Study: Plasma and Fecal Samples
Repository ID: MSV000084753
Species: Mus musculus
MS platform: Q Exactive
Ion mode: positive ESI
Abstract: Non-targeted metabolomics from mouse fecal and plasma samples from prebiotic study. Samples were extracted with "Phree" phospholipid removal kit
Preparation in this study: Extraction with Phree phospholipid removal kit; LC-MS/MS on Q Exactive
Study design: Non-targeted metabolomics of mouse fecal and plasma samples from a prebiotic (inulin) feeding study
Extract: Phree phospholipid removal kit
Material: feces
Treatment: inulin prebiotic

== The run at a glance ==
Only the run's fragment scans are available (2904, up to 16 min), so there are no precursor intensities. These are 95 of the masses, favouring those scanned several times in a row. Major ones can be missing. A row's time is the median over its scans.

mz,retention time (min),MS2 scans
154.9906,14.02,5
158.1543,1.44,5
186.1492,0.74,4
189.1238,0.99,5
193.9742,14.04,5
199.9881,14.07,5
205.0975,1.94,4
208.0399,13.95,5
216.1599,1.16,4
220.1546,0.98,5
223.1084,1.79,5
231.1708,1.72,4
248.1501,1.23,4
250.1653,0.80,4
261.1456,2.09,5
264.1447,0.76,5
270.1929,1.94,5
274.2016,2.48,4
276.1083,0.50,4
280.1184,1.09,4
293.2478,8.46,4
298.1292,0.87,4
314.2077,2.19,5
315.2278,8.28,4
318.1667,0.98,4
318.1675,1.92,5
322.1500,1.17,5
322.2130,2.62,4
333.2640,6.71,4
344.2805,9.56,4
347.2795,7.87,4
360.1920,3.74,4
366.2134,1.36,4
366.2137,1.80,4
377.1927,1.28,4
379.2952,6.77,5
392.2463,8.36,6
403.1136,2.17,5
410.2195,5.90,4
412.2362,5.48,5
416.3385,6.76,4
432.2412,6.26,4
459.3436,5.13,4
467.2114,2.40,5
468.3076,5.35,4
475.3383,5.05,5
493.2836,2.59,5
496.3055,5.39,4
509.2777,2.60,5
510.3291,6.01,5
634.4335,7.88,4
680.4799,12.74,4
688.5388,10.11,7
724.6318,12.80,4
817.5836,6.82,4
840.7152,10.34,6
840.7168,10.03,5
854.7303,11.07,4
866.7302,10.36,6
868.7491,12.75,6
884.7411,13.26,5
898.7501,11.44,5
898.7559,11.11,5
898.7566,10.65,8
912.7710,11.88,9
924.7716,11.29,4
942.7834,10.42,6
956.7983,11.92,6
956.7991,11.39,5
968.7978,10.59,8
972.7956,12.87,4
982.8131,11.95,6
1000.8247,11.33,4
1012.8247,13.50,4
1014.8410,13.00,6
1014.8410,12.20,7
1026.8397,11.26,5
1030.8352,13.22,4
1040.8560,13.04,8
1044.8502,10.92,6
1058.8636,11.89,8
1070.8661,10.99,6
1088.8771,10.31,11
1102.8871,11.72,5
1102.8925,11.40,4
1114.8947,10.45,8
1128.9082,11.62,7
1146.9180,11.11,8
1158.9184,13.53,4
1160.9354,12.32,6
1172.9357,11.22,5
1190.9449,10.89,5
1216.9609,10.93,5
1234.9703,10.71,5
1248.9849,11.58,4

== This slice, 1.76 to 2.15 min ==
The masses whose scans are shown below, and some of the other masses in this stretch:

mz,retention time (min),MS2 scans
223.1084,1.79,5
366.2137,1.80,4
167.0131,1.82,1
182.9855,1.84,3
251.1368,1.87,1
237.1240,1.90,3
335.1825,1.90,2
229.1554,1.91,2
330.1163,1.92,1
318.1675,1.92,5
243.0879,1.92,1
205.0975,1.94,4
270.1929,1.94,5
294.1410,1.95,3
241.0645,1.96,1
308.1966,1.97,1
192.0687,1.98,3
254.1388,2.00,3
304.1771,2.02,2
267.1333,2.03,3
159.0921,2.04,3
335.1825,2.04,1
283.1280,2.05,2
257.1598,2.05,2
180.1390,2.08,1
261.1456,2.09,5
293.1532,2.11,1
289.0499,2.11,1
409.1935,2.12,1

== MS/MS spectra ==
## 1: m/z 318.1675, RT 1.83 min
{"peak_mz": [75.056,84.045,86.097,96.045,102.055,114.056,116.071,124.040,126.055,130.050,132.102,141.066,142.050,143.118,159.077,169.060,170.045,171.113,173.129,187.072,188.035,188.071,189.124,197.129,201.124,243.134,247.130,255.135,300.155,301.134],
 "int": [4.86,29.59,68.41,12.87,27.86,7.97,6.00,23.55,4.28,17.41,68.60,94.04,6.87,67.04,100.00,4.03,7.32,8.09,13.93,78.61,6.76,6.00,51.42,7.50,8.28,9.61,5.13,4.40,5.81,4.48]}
Tentatively Gly-Glu-Leu, CC(C)CC(NC(=O)C(CCC(=O)O)NC(=O)CN)C(=O)O or a related isomer (C13H23N3O6, [M+H]+). (p = 0.51).
Possible structures for C13H23N3O6 [M+H]+ (probability): Gly-Glu-Leu, CC(C)CC(NC(=O)C(CCC(=O)O)NC(=O)CN)C(=O)O 33%; Gly-Glu-Ile, CCC(C)C(NC(=O)C(CCC(=O)O)NC(=O)CN)C(=O)O 9%; other 58%
Peaks: 300.155 C13H22N3O5+; 255.135 C12H19N2O4+; 247.130 C10H19N2O5+; 243.134 C11H19N2O4+; 201.124 C9H17N2O3+; 197.129 C10H17N2O2+; 189.124 C8H17N2O3+; 188.071 C11H10NO2+; 187.072 C7H11N2O4+; 173.129 C8H17N2O2+; 171.113 C8H15N2O2+; 170.045 C7H8NO4+; 169.060 C7H9N2O3+; 159.077 C6H11N2O3+; 143.118 C7H15N2O+; 142.050 C6H8NO3+; 141.066 C6H9N2O2+; 132.102 C6H14NO2+; 130.050 C5H8NO3+; 126.055 C6H8NO2+; 124.040 C6H6NO2+; 116.071 C5H10NO2+; 114.056 C5H8NO2+; 102.055 C4H8NO2+; 96.045 C5H6NO+; 86.097 C5H12N+; 84.045 C4H6NO+; 75.056 C2H7N2O+

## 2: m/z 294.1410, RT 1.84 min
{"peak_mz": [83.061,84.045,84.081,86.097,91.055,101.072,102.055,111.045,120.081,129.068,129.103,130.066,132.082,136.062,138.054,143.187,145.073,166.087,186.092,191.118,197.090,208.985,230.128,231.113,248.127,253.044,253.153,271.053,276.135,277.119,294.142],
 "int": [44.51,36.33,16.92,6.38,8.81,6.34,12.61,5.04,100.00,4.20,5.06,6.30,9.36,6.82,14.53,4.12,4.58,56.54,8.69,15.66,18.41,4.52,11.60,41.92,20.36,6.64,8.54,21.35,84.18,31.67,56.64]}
C12H21N3NaO4+; most likely C12H21N3O4 as [M+Na]+. No structure assigned. This scan alone may not settle the call. (p = 0.76).
Possible structures for C12H21N3O4 [M+Na]+ (probability): Gly-Val-Pro, CC(C)C(NC(=O)CN)C(=O)N1CCCC1C(=O)O 38%; other 62%
Peaks: 294.142 C12H21N3NaO4+ (precursor); 197.090 C7H14N2NaO3+; 191.118 C11H15N2O+; 166.087 C9H12NO2+; 145.073 C7H10N2Na+; 138.054 C5H9NNaO2+; 132.082 C9H10N+; 130.066 C9H8N+; 129.103 C6H13N2O+; 120.081 C8H10N+; 111.045 C6H7O2+; 102.055 C4H8NO2+; 101.072 C4H9N2O+; 91.055 C7H7+; 86.097 C5H12N+; 84.081 C5H10N+; 84.045 C4H6NO+; 83.061 C4H7N2+

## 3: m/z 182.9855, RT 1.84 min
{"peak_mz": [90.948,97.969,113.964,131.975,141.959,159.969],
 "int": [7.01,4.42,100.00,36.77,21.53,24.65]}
Likely inorganic or metal-containing ion. (p = 0.80)

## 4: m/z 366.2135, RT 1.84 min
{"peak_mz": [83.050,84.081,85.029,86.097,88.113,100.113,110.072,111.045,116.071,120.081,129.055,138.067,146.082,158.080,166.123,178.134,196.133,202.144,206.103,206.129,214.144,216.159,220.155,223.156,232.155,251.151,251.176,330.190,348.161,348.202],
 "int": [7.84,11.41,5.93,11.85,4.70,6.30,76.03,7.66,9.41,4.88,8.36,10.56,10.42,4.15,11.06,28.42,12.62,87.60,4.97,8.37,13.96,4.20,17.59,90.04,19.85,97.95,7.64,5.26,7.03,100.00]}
Neutral losses: C6H10O4 to 220.155. Low-mass fragments fit 166.123 C10H16NO+, 146.082 C6H12NO3+, 116.071 C5H10NO2+, 111.045 C6H7O2+, 100.113 C6H14N+, 86.097 C5H12N+, 85.029 C4H5O2+, 84.081 C5H10N+, 83.050 C5H7O+.

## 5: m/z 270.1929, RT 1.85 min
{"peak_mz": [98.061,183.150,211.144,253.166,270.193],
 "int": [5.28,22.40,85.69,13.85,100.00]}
Tentatively cyclo(L-Leu-Arg), CC(C)CC1NC(=O)C(CCCNC(=N)N)NC1=O or a related isomer (C12H23N5O2, [M+H]+). (p = 0.51). Likely class: Carboxylic acids and derivatives.
Possible structures for C12H23N5O2 [M+H]+ (probability): cyclo(L-Leu-Arg), CC(C)CC1NC(=O)C(CCCNC(=N)N)NC1=O 36%; CCC(C)C1NC(=O)C(CCCNC(=N)N)NC1=O (in silico) 8%; other 56%
Peaks: 270.193 C12H24N5O2+ (precursor); 253.166 C12H21N4O2+; 211.144 C11H19N2O2+; 183.150 C10H19N2O+; 98.061 C5H8NO+

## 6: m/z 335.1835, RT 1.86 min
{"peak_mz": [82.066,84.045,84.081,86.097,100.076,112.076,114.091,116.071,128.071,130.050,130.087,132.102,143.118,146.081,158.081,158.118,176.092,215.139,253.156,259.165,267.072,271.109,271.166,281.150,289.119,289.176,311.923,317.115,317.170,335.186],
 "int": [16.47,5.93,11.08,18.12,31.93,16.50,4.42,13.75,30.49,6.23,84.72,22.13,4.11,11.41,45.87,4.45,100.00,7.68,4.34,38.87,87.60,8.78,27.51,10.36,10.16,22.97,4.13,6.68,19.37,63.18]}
Low-mass fragments fit 146.081 C6H12NO3+, 130.087 C6H12NO2+, 130.050 C5H8NO3+, 128.071 C6H10NO2+, 116.071 C5H10NO2+, 112.076 C6H10NO+, 100.076 C5H10NO+, 86.097 C5H12N+, 84.081 C5H10N+, 84.045 C4H6NO+, 82.066 C5H8N+. Often a marker: 86.097 (leucine or isoleucine immonium); isomers are possible.

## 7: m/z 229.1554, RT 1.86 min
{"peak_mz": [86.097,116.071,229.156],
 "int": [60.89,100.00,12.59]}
Tentatively H-Ile-Pro-OH, CCC(C)C(N)C(=O)N1CCCC1C(=O)O or a related isomer (C11H20N2O3, [M+H]+). (p = 0.53).
Possible structures for C11H20N2O3 [M+H]+ (probability): H-Ile-Pro-OH, CCC(C)C(N)C(=O)N1CCCC1C(=O)O 35%; Leucylproline, CC(C)CC(N)C(=O)N1CCCC1C(=O)O 14%; other 51%
Peaks: 229.156 C11H21N2O3+ (precursor); 116.071 C5H10NO2+; 86.097 C5H12N+

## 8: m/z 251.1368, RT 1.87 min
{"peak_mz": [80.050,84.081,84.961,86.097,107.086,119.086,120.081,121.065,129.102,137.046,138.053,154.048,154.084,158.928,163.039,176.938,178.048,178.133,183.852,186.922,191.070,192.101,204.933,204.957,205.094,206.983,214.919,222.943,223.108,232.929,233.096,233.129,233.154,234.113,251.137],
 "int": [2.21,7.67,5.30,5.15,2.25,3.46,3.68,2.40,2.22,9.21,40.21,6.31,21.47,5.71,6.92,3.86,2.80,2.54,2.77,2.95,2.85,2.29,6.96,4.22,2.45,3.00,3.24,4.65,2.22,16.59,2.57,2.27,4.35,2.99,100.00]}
Comes out with scan 7, and together they fit one molecule, C11H20N2O3, as [M+H]+ there and [M+Na]+ here. That would make the ion C11H20N2NaO3+.
Possible structures for C11H20N2O3 [M+Na]+ (probability): Leucylproline, CC(C)CC(N)C(=O)N1CCCC1C(=O)O 24%; H-Ile-Pro-OH, CCC(C)C(N)C(=O)N1CCCC1C(=O)O 6%; other 70%
Peaks: 251.137 C11H20N2NaO3+ (precursor); 205.094 C9H14N2NaO2+; 192.101 C11H14NO2+; 178.048 C7H9NNaO3+; 154.084 C6H13NNaO2+; 154.048 C5H9NNaO3+; 138.053 C5H9NNaO2+; 129.102 C6H13N2O+; 121.065 C8H9O+; 120.081 C8H10N+; 119.086 C9H11+; 107.086 C8H11+; 86.097 C5H12N+; 84.081 C5H10N+; 80.050 C5H6N+

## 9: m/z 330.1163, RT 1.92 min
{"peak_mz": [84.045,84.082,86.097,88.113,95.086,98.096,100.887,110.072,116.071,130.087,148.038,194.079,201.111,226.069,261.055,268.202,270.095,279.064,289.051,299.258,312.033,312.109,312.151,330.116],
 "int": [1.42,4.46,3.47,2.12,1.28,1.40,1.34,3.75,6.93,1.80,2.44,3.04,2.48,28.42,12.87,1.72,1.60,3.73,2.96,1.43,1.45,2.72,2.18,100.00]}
Best ion formula, uncertain: C12H21NNaO8+. (p = 0.78).
Peaks: 330.116 C12H21NNaO8+ (precursor); 270.095 C10H17NNaO6+; 226.069 C8H13NNaO5+; 201.111 C8H18NaO4+; 194.079 C8H13NNaO3+; 148.038 C6H7NNaO2+; 130.087 C6H12NO2+; 116.071 C5H10NO2+; 98.096 C6H12N+; 95.086 C7H11+; 88.113 C5H14N+; 86.097 C5H12N+; 84.082 C5H10N+; 84.045 C4H6NO+

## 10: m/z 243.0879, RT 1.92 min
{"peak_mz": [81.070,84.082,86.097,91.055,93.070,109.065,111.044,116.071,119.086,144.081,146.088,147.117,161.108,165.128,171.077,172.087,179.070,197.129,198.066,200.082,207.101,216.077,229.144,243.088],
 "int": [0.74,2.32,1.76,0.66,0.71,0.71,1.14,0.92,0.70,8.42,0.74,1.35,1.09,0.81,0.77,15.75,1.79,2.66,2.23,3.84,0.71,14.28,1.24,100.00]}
Tentatively lumichrome, Cc1cc2nc3[nH]c(=O)[nH]c(=O)c3nc2cc1C (C12H10N4O2, [M+H]+). (p = 0.57).
Possible structures for C12H10N4O2 [M+H]+ (probability): lumichrome, Cc1cc2nc3[nH]c(=O)[nH]c(=O)c3nc2cc1C 57%; 8,9-dimethyl-1H-pyrimido[5,4-c]cinnoline-2,4-dione, Cc1cc2nnc3c(=O)[nH]c(=O)[nH]c3c2cc1C 6%; Cc1cc2nc3[nH]c(=O)c(=O)[nH]c3nc2cc1C 5%; other 32%
Peaks: 243.088 C12H11N4O2+ (precursor); 216.077 C11H10N3O2+; 200.082 C11H10N3O+; 198.066 C11H8N3O+; 172.087 C10H10N3+; 144.081 C10H10N+; 119.086 C9H11+; 111.044 C6H7O2+; 91.055 C7H7+

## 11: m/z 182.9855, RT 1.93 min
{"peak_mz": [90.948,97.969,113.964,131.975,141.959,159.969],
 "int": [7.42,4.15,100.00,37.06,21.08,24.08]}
Likely inorganic or metal-containing ion. (p = 0.80)

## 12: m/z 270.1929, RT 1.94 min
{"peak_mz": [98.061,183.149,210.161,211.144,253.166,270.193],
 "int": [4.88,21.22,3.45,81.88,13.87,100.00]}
Tentatively cyclo(L-Leu-Arg), CC(C)CC1NC(=O)C(CCCNC(=N)N)NC1=O or a related isomer (C12H23N5O2, [M+H]+). (p = 0.51).
Possible structures for C12H23N5O2 [M+H]+ (probability): cyclo(L-Leu-Arg), CC(C)CC1NC(=O)C(CCCNC(=N)N)NC1=O 42%; CCC(C)C1NC(=O)C(CCCNC(=N)N)NC1=O (in silico) 8%; other 50%
Peaks: 270.193 C12H24N5O2+ (precursor); 253.166 C12H21N4O2+; 211.144 C11H19N2O2+; 210.161 C11H20N3O+; 183.149 C10H19N2O+; 98.061 C5H8NO+

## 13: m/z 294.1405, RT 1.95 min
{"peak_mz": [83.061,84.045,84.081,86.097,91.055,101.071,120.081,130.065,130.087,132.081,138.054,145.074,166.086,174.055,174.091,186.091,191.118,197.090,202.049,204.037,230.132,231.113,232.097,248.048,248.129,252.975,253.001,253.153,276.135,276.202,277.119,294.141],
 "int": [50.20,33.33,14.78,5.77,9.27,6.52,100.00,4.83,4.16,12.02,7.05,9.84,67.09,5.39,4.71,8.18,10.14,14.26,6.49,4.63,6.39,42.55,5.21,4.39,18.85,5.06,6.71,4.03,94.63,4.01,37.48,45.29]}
Low-mass fragments fit 101.071 C4H9N2O+, 91.055 C7H7+, 86.097 C5H12N+, 84.081 C5H10N+, 84.045 C4H6NO+, 83.061 C4H7N2+. Often a marker: 84.045 (glutamate or glutamine fragment); isomers are possible.

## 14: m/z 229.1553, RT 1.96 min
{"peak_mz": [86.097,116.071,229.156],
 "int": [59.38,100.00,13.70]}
Tentatively H-Ile-Pro-OH, CCC(C)C(N)C(=O)N1CCCC1C(=O)O or a related isomer (C11H20N2O3, [M+H]+). (p = 0.53).
Possible structures for C11H20N2O3 [M+H]+ (probability): H-Ile-Pro-OH, CCC(C)C(N)C(=O)N1CCCC1C(=O)O 35%; Leucylproline, CC(C)CC(N)C(=O)N1CCCC1C(=O)O 14%; other 51%
Peaks: 229.156 C11H21N2O3+ (precursor); 116.071 C5H10NO2+; 86.097 C5H12N+

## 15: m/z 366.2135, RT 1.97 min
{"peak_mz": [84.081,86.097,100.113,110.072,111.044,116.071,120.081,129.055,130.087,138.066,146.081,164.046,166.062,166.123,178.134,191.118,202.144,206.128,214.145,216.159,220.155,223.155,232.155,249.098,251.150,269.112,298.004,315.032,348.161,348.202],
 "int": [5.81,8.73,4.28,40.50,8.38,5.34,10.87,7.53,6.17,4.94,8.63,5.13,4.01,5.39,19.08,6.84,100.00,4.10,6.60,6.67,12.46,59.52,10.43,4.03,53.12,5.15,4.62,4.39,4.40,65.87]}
Formula candidates: C16H32NO8+ 0.72. Assuming C16H32NO8+: assigned ions: 348.202 C16H30NO7+, 251.150 C11H23O6+, 249.098 C10H17O7+, 232.155 C11H22NO4+, 223.155 C10H23O5+, 220.155 C10H22NO4+, 216.159 C11H22NO3+, 214.145 C11H20NO3+, 202.144 C10H20NO3+, 166.123 C10H16NO+, 146.081 C6H12NO3+, 130.087 C6H12NO2+, 129.055 C6H9O3+, 120.081 C8H10N+, 116.071 C5H10NO2+, 111.044 C6H7O2+, 100.113 C6H14N+, 86.097 C5H12N+, 84.081 C5H10N+. Neutral losses: C6H10O4 to 220.155.

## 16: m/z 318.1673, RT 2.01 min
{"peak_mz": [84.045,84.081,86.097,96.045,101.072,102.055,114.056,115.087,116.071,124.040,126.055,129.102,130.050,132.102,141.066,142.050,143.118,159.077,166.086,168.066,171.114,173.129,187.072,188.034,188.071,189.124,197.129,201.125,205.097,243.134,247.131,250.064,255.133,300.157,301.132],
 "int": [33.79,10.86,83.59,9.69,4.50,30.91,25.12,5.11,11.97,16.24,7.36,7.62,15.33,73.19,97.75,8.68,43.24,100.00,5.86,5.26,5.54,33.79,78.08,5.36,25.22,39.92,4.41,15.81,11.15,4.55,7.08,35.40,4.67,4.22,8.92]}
C13H24N3O6+; most likely C13H23N3O6 as [M+H]+. No structure assigned. (p = 0.98).
Peaks: 300.157 C13H22N3O5+; 247.131 C10H19N2O5+; 243.134 C11H19N2O4+; 205.097 C11H13N2O2+; 201.125 C9H17N2O3+; 197.129 C10H17N2O2+; 189.124 C8H17N2O3+; 188.071 C11H10NO2+; 187.072 C7H11N2O4+; 173.129 C8H17N2O2+; 171.114 C8H15N2O2+; 168.066 C8H10NO3+; 166.086 C9H12NO2+; 159.077 C6H11N2O3+; 143.118 C7H15N2O+; 142.050 C6H8NO3+; 141.066 C6H9N2O2+; 132.102 C6H14NO2+; 130.050 C5H8NO3+; 129.102 C6H13N2O+; 126.055 C6H8NO2+; 124.040 C6H6NO2+; 116.071 C5H10NO2+; 115.087 C5H11N2O+; 114.056 C5H8NO2+; 102.055 C4H8NO2+; 101.072 C4H9N2O+; 96.045 C5H6NO+; 86.097 C5H12N+; 84.081 C5H10N+; 84.045 C4H6NO+

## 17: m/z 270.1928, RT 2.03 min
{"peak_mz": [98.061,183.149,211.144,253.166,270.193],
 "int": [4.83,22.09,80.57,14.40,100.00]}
Tentatively cyclo(L-Leu-Arg), CC(C)CC1NC(=O)C(CCCNC(=N)N)NC1=O or a related isomer (C12H23N5O2, [M+H]+). (p = 0.51). Likely class: Carboxylic acids and derivatives.
Possible structures for C12H23N5O2 [M+H]+ (probability): cyclo(L-Leu-Arg), CC(C)CC1NC(=O)C(CCCNC(=N)N)NC1=O 36%; CCC(C)C1NC(=O)C(CCCNC(=N)N)NC1=O (in silico) 8%; other 56%
Peaks: 270.193 C12H24N5O2+ (precursor); 253.166 C12H21N4O2+; 211.144 C11H19N2O2+; 183.149 C10H19N2O+; 98.061 C5H8NO+

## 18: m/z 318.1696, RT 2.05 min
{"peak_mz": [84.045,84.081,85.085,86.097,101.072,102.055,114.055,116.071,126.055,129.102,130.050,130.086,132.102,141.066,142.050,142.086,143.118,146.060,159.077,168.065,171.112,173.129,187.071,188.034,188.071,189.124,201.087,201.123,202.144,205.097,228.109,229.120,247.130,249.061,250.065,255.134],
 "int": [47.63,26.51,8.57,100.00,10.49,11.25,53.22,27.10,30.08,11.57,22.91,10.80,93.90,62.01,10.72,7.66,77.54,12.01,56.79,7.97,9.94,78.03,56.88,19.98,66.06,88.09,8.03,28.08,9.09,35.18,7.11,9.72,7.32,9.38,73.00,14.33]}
Low-mass fragments fit 142.050 C6H8NO3+, 141.066 C6H9N2O2+, 130.050 C5H8NO3+, 126.055 C6H8NO2+, 116.071 C5H10NO2+, 114.055 C5H8NO2+, 102.055 C4H8NO2+, 101.072 C4H9N2O+, 86.097 C5H12N+, 84.081 C5H10N+, 84.045 C4H6NO+. Often a marker: 86.097 (leucine or isoleucine immonium), 84.081 (lysine or pipecolate immonium), 84.045 (glutamate or glutamine fragment); isomers are possible.

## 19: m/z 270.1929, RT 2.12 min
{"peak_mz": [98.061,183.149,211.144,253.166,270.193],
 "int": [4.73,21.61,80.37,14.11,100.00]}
Tentatively cyclo(L-Leu-Arg), CC(C)CC1NC(=O)C(CCCNC(=N)N)NC1=O or a related isomer (C12H23N5O2, [M+H]+). (p = 0.51).
Possible structures for C12H23N5O2 [M+H]+ (probability): cyclo(L-Leu-Arg), CC(C)CC1NC(=O)C(CCCNC(=N)N)NC1=O 36%; CCC(C)C1NC(=O)C(CCCNC(=N)N)NC1=O (in silico) 8%; other 56%
Peaks: 270.193 C12H24N5O2+ (precursor); 253.166 C12H21N4O2+; 211.144 C11H19N2O2+; 183.149 C10H19N2O+; 98.061 C5H8NO+

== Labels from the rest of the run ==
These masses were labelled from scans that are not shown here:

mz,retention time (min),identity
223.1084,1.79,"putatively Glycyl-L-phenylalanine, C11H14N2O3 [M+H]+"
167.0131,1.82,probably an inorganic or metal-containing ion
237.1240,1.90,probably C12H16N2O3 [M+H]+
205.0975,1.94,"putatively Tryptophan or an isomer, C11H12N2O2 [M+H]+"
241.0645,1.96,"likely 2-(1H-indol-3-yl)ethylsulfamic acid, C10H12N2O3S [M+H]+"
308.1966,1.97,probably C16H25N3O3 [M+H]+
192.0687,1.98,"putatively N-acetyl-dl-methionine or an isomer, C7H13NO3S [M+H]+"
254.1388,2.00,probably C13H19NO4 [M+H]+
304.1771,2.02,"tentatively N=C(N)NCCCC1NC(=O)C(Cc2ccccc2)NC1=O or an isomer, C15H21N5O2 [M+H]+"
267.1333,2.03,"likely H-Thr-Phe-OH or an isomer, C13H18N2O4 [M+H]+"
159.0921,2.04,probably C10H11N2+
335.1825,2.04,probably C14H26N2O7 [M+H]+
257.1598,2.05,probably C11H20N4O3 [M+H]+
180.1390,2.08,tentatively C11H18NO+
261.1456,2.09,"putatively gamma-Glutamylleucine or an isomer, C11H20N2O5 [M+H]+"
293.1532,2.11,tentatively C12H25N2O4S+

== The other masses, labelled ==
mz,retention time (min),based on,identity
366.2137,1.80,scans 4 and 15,unknown
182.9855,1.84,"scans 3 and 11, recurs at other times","probably an inorganic or metal-containing ion (perhaps background, or a peak's tail)"
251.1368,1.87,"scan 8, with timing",probably [M+Na]+ of the molecule that gives 229.1554 (tentatively H-Ile-Pro-OH or an isomer)
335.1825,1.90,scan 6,unknown
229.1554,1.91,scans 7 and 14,"tentatively H-Ile-Pro-OH or an isomer, C11H20N2O3 [M+H]+"
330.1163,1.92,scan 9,tentatively C12H21NNaO8+
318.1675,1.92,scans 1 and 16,"tentatively Gly-Glu-Leu or an isomer, C13H23N3O6 [M+H]+"
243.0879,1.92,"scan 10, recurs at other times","tentatively lumichrome, C12H10N4O2 [M+H]+ (perhaps background, or a peak's tail)"
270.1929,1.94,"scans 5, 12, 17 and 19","tentatively cyclo(L-Leu-Arg) or an isomer, C12H23N5O2 [M+H]+"
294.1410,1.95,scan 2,probably C12H21N3O4 [M+Na]+
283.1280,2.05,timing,probably [M+Na]+ of the molecule that gives 261.1456 (putatively gamma-Glutamylleucine or an isomer)
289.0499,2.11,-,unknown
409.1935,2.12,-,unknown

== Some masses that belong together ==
- At 1.91 min, 2 masses probably come from one molecule, tentatively H-Ile-Pro-OH or an isomer (C11H20N2O3): 229.1554 [M+H]+ and 251.1368 [M+Na]+.
- At 2.09 min, 2 masses probably come from one molecule, putatively gamma-Glutamylleucine or an isomer (C11H20N2O5): 261.1456 [M+H]+ and 283.1280 [M+Na]+.